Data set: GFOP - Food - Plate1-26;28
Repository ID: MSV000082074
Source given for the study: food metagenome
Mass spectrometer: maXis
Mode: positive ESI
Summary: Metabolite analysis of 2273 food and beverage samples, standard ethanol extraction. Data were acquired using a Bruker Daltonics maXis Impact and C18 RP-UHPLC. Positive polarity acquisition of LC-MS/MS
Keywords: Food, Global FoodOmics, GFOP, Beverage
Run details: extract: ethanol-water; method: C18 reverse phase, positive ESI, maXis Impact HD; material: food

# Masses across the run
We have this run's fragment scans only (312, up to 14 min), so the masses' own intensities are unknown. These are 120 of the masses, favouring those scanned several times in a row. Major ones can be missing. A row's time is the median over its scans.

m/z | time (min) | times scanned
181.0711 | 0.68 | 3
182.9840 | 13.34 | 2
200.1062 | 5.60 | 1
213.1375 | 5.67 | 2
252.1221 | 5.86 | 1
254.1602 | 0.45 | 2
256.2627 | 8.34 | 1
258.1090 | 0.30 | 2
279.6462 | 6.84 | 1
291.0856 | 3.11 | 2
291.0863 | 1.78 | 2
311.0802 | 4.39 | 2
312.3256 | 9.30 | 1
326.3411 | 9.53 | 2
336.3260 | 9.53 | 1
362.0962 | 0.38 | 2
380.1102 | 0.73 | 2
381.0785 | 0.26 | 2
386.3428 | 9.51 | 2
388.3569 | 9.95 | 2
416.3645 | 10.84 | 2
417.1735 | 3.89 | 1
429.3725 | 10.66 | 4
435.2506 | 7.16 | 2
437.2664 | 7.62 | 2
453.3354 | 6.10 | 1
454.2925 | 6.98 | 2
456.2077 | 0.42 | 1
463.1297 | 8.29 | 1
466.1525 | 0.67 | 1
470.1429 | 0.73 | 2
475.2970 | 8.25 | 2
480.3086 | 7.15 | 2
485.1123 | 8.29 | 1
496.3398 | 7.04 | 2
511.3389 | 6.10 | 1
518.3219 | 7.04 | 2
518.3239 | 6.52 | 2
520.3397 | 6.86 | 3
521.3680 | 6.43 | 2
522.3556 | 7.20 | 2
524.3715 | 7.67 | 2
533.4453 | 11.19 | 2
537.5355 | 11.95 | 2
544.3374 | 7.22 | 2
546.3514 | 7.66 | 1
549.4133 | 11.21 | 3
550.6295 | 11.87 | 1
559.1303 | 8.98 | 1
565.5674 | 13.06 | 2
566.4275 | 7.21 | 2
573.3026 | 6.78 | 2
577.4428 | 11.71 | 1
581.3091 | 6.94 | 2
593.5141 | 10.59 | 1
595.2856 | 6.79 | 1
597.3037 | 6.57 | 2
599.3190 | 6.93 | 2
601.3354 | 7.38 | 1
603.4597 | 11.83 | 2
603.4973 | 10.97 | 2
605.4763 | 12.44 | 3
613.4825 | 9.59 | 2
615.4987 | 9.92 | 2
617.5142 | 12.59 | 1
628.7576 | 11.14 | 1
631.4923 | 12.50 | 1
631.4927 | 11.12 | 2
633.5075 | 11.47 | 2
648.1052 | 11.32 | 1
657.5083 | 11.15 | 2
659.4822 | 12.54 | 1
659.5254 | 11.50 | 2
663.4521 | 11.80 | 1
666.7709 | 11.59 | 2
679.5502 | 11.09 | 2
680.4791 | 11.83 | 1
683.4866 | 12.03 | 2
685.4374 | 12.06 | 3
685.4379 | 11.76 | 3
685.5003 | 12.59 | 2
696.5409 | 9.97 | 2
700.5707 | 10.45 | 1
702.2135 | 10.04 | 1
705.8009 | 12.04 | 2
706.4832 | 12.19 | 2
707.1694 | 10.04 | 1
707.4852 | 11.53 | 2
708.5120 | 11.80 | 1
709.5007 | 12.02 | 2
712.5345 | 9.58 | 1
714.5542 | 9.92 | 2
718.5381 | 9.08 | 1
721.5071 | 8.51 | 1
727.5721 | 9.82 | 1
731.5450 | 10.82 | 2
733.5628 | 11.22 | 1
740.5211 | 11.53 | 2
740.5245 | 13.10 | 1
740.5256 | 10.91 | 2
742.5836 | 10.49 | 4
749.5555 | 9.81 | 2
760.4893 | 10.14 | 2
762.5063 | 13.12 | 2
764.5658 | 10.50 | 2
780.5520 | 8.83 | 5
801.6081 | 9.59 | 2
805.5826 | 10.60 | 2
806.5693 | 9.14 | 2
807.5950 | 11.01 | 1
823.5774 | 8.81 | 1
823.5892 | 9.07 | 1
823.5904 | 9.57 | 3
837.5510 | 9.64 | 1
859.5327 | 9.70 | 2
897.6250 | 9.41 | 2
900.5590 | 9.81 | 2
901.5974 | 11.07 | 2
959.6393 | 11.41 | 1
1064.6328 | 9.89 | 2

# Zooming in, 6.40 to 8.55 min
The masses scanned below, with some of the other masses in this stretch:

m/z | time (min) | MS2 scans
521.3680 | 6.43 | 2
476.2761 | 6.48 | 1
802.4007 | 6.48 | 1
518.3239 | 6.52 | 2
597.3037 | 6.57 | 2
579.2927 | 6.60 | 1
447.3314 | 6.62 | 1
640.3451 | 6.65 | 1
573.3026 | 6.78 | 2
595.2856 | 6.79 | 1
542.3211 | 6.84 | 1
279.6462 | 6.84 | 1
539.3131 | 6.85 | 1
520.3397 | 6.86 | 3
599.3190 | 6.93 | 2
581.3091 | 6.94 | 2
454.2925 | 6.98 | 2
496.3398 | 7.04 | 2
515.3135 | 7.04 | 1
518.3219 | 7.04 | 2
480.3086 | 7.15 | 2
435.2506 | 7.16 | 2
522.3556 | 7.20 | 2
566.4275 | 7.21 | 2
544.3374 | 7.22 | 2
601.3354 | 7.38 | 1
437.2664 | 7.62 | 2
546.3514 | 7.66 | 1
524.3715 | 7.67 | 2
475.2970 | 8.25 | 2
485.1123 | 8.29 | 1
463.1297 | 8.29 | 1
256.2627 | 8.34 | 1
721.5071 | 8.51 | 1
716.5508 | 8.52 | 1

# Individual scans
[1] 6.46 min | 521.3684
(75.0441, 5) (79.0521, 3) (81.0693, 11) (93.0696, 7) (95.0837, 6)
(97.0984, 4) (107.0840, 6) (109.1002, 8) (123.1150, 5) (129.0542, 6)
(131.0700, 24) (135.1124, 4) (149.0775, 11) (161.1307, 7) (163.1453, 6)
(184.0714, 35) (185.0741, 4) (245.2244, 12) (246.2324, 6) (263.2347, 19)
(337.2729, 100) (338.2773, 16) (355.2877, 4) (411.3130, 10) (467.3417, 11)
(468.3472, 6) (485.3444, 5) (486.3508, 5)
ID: By mass alone: 161.1307 C12H17+, 131.0700 C6H11O3+, 129.0542 C6H9O3+, 109.1002 C8H13+, 107.0840 C8H11+, 93.0696 C7H9+, 81.0693 C6H9+.

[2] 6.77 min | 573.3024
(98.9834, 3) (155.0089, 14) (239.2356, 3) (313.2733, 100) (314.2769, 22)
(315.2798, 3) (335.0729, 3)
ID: Composition C25H50O12P+; not identified further.

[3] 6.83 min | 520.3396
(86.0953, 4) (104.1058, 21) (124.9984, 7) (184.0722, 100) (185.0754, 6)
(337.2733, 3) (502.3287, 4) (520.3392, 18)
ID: Fragments are those of a lysophosphatidylcholine. Mass fits LPC 18:2, C26H50NO7P, as [M+H]+.
Fragment ions: 104.1058: C5H14NO+; 124.9984: C2H6O4P+; 184.0722: C5H15NO4P+; 520.3392: C26H51NO7P+ precursor

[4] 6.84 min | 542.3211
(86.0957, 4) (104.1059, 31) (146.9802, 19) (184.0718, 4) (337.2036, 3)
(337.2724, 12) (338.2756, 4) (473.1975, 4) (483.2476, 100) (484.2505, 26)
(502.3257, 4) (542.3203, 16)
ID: Elutes with scan 3, and the two masses fit one molecule, C26H50NO7P, as [M+H]+ there and [M+Na]+ here. The ion is then C26H50NNaO7P+.

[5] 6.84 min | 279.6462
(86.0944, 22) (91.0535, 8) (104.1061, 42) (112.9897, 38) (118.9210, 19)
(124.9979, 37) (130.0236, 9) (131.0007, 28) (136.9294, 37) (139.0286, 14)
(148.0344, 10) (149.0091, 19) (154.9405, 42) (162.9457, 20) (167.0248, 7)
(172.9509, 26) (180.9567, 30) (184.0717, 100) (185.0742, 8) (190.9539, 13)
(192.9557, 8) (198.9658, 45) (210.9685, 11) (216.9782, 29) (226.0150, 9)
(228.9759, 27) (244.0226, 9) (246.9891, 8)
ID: No annotation.

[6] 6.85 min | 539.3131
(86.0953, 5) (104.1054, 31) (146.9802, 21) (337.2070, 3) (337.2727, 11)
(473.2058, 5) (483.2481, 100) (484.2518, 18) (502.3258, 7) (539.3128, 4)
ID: Best ion formula, uncertain: C29H48O7P+. Another ion of the same compound would help confirm this.
Fragment ions: 337.2727: C21H37O3+; 483.2481: C25H40O7P+ (C4H8 lost); 539.3128: C29H48O7P+ precursor

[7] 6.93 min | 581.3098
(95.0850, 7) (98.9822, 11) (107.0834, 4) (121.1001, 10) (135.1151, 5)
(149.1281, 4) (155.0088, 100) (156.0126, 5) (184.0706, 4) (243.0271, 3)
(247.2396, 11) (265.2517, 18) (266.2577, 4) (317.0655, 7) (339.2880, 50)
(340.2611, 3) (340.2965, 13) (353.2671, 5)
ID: Tentatively the lipid LPI 18:1 (C27H51O12P, [M+H-H2O]+).
Fragment ions: 95.0850: C7H11+; 121.1001: C9H13+; 135.1151: C10H15+; 155.0088: C3H8O5P+; 247.2396: C18H31+; 265.2517: C18H33O+; 339.2880: C21H39O3+; 353.2671: C21H37O4+

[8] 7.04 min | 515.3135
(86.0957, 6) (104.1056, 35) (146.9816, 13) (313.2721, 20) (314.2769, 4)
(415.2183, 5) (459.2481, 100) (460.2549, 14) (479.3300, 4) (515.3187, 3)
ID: Neutral losses: C4H8 to 459.2481. By mass alone: 104.1056 C5H14NO+, 86.0957 C5H12N+. Commonly read as 104.1056 (choline), though other structures fit.

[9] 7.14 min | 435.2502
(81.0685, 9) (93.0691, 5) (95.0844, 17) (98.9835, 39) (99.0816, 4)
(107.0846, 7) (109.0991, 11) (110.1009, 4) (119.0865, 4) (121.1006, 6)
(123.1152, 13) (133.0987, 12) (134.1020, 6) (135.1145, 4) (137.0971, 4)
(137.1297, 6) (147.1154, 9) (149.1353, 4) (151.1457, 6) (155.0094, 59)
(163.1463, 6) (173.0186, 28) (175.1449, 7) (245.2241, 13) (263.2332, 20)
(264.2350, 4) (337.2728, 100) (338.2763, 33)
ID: Tentatively the lipid LPA 18:2 (C21H39O7P, [M+H]+).
Fragment ions: 81.0685: C6H9+; 93.0691: C7H9+; 95.0844: C7H11+; 98.9835: H4O4P+; 107.0846: C8H11+; 121.1006: C9H13+; 123.1152: C9H15+; 147.1154: C11H15+; 155.0094: C3H8O5P+; 163.1463: C12H19+; 173.0186: C3H10O6P+; 245.2241: C18H29+; 263.2332: C18H31O+; 337.2728: C21H37O3+ (H3PO4 lost)

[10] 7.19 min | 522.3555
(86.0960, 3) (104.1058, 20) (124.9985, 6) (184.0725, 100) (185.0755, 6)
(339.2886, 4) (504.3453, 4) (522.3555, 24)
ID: lysophosphatidylcholine; LPC 18:1; C26H52NO7P; [M+H]+.
Fragment ions: 104.1058: C5H14NO+; 124.9985: C2H6O4P+; 184.0725: C5H15NO4P+; 522.3555: C26H53NO7P+ precursor

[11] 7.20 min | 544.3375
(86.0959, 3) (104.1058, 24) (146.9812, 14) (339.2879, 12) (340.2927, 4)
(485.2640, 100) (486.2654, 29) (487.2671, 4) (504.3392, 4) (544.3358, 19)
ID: Elutes with scan 10, and the two masses fit one molecule, C26H52NO7P, as [M+H]+ there and [M+Na]+ here. That would make the ion C26H52NNaO7P+.

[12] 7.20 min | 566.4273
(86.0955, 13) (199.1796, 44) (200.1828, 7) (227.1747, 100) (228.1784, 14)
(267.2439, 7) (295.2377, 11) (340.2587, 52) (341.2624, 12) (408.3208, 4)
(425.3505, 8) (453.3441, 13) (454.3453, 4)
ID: C30H56N5O5+; most likely C30H55N5O5 as [M+H]+. No structure assigned. Class: Carboxylic acids and derivatives.
Fragment ions: 86.0955: C5H12N+; 199.1796: C11H23N2O+; 227.1747: C12H23N2O2+; 295.2377: C22H31+; 425.3505: C28H45N2O+; 453.3441: C29H45N2O2+
Possible structures for C30H55N5O5 [M+H]+ (probability): CC(C)CC1NC(=O)C(CC(C)C)NC(=O)C(CC(C)C)NC(=O)C(CC(C)C)NC(=O)C(CC(C)C)NC1=O (0.19); Viscumamide, CCC(C)C1NC(=O)C(CC(C)C)NC(=O)C(C(C)CC)NC(=O)C(CC(C)C)NC(=O)C(CC(C)C)NC1=O (0.13); Clavatustide C, CCC(C)C1NC(=O)C(CC(C)C)NC(=O)C(CC(C)C)NC(=O)C(CC(C)C)NC(=O)C(C(C)CC)NC1=O (0.07); Cyclo-(L-Ile-Leu-Leu-Leu-Leu), CCC(C)C1NC(=O)C(CC(C)C)NC(=O)C(CC(C)C)NC(=O)C(CC(C)C)NC(=O)C(CC(C)C)NC1=O (0.07); not listed (0.54)

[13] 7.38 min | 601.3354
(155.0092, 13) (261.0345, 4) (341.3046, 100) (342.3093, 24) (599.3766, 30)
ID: Composition C27H54O12P+; not identified further.

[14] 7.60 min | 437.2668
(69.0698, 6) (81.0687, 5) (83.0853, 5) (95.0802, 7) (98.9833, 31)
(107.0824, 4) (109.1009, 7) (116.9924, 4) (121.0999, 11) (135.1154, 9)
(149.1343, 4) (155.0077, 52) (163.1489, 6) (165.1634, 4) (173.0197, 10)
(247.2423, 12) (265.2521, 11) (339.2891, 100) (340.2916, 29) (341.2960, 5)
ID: Composition C21H42O7P+; not identified further. A better scan would help confirm this.

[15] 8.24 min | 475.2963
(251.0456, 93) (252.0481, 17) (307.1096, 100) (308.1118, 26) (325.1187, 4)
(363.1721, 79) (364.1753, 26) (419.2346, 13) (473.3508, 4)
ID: Composition C28H44O4P+; not identified further. A better scan would help confirm this.

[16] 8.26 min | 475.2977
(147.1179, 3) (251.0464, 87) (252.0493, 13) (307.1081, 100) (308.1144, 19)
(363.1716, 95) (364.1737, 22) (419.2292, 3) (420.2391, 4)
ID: C28H44O4P+; most likely C28H43O4P as [M+H]+. No structure assigned.

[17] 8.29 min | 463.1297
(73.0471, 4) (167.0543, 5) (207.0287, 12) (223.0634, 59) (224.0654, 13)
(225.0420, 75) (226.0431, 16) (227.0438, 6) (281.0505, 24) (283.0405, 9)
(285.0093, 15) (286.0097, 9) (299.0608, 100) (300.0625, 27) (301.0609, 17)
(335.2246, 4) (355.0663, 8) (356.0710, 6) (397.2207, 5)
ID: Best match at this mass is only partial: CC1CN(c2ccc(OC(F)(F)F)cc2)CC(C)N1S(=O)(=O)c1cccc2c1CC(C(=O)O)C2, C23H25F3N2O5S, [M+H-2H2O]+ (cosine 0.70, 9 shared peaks).

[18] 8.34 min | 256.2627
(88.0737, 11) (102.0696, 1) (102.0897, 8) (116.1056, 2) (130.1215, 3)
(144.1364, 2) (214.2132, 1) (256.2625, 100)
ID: [M+H]+ of C16H33NO; probably Palmitamide, CCCCCCCCCCCCCCCC(N)=O or a near isomer. Class: Fatty Acyls.
Fragment ions: 102.0897: C5H12NO+; 116.1056: C6H14NO+; 130.1215: C7H16NO+; 144.1364: C8H18NO+; 256.2625: C16H34NO+ precursor

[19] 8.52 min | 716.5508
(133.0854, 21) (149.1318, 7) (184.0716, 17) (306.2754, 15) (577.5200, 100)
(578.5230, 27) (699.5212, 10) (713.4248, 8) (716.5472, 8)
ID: Best ion formula, uncertain: C36H78NO12+. A better scan would help confirm this.

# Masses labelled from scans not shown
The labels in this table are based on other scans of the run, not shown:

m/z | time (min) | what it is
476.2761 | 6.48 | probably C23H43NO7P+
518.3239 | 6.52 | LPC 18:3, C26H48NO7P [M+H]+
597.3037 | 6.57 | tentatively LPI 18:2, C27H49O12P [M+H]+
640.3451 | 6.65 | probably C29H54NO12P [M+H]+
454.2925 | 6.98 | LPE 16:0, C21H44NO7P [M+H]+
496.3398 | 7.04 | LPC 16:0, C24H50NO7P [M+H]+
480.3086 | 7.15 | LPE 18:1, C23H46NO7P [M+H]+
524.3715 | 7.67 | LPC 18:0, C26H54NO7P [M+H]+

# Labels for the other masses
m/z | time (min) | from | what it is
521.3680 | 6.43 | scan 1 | no label
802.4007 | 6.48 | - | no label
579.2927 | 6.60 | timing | probably [M+H-H2O]+ of the molecule that gives 597.3037 (tentatively LPI 18:2)
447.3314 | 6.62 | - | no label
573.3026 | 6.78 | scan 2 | probably C25H50O12P+
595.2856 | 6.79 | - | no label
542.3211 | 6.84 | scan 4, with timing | probably [M+Na]+ of the molecule that gives 520.3397 (LPC 18:2)
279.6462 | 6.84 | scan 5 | no label
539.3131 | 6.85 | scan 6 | tentatively C29H48O7P+
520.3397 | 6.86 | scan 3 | LPC 18:2, C26H50NO7P [M+H]+
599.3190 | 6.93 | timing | probably [M+H]+ of the molecule that gives 581.3091 (tentatively LPI 18:1)
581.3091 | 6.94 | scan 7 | tentatively LPI 18:1, C27H51O12P [M+H-H2O]+
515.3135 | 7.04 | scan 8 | no label
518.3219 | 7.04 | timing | probably [M+Na]+ of the molecule that gives 496.3398 (LPC 16:0)
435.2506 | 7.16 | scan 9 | tentatively LPA 18:2, C21H39O7P [M+H]+
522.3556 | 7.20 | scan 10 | LPC 18:1, C26H52NO7P [M+H]+
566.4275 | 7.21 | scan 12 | probably C30H55N5O5 [M+H]+
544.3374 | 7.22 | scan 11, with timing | probably [M+Na]+ of the molecule that gives 522.3556 (LPC 18:1)
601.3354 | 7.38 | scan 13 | probably C27H54O12P+
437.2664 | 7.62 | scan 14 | probably C21H42O7P+
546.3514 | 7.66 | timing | probably [M+Na]+ of the molecule that gives 524.3715 (LPC 18:0)
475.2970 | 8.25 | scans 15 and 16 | probably C28H43O4P [M+H]+
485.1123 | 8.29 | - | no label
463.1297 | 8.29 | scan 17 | no label
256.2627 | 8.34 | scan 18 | likely Palmitamide or an isomer, C16H33NO [M+H]+, usually a lab contaminant
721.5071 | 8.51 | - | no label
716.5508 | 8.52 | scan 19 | tentatively C36H78NO12+

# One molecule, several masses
- At 6.57 min, 2 masses probably come from one molecule, tentatively LPI 18:2 (C27H49O12P): 597.3037 [M+H]+ and 579.2927 [M+H-H2O]+.
- At 6.86 min, 2 masses probably come from one molecule, LPC 18:2 (C26H50NO7P): 520.3397 [M+H]+ and 542.3211 [M+Na]+.
- At 6.94 min, 2 masses probably come from one molecule, tentatively LPI 18:1 (C27H51O12P): 581.3091 [M+H-H2O]+ and 599.3190 [M+H]+.
- At 7.04 min, 2 masses probably come from one molecule, LPC 16:0 (C24H50NO7P): 496.3398 [M+H]+ and 518.3219 [M+Na]+.
- At 7.20 min, 2 masses probably come from one molecule, LPC 18:1 (C26H52NO7P): 522.3556 [M+H]+ and 544.3374 [M+Na]+.
- At 7.67 min, 2 masses probably come from one molecule, LPC 18:0 (C26H54NO7P): 524.3715 [M+H]+ and 546.3514 [M+Na]+.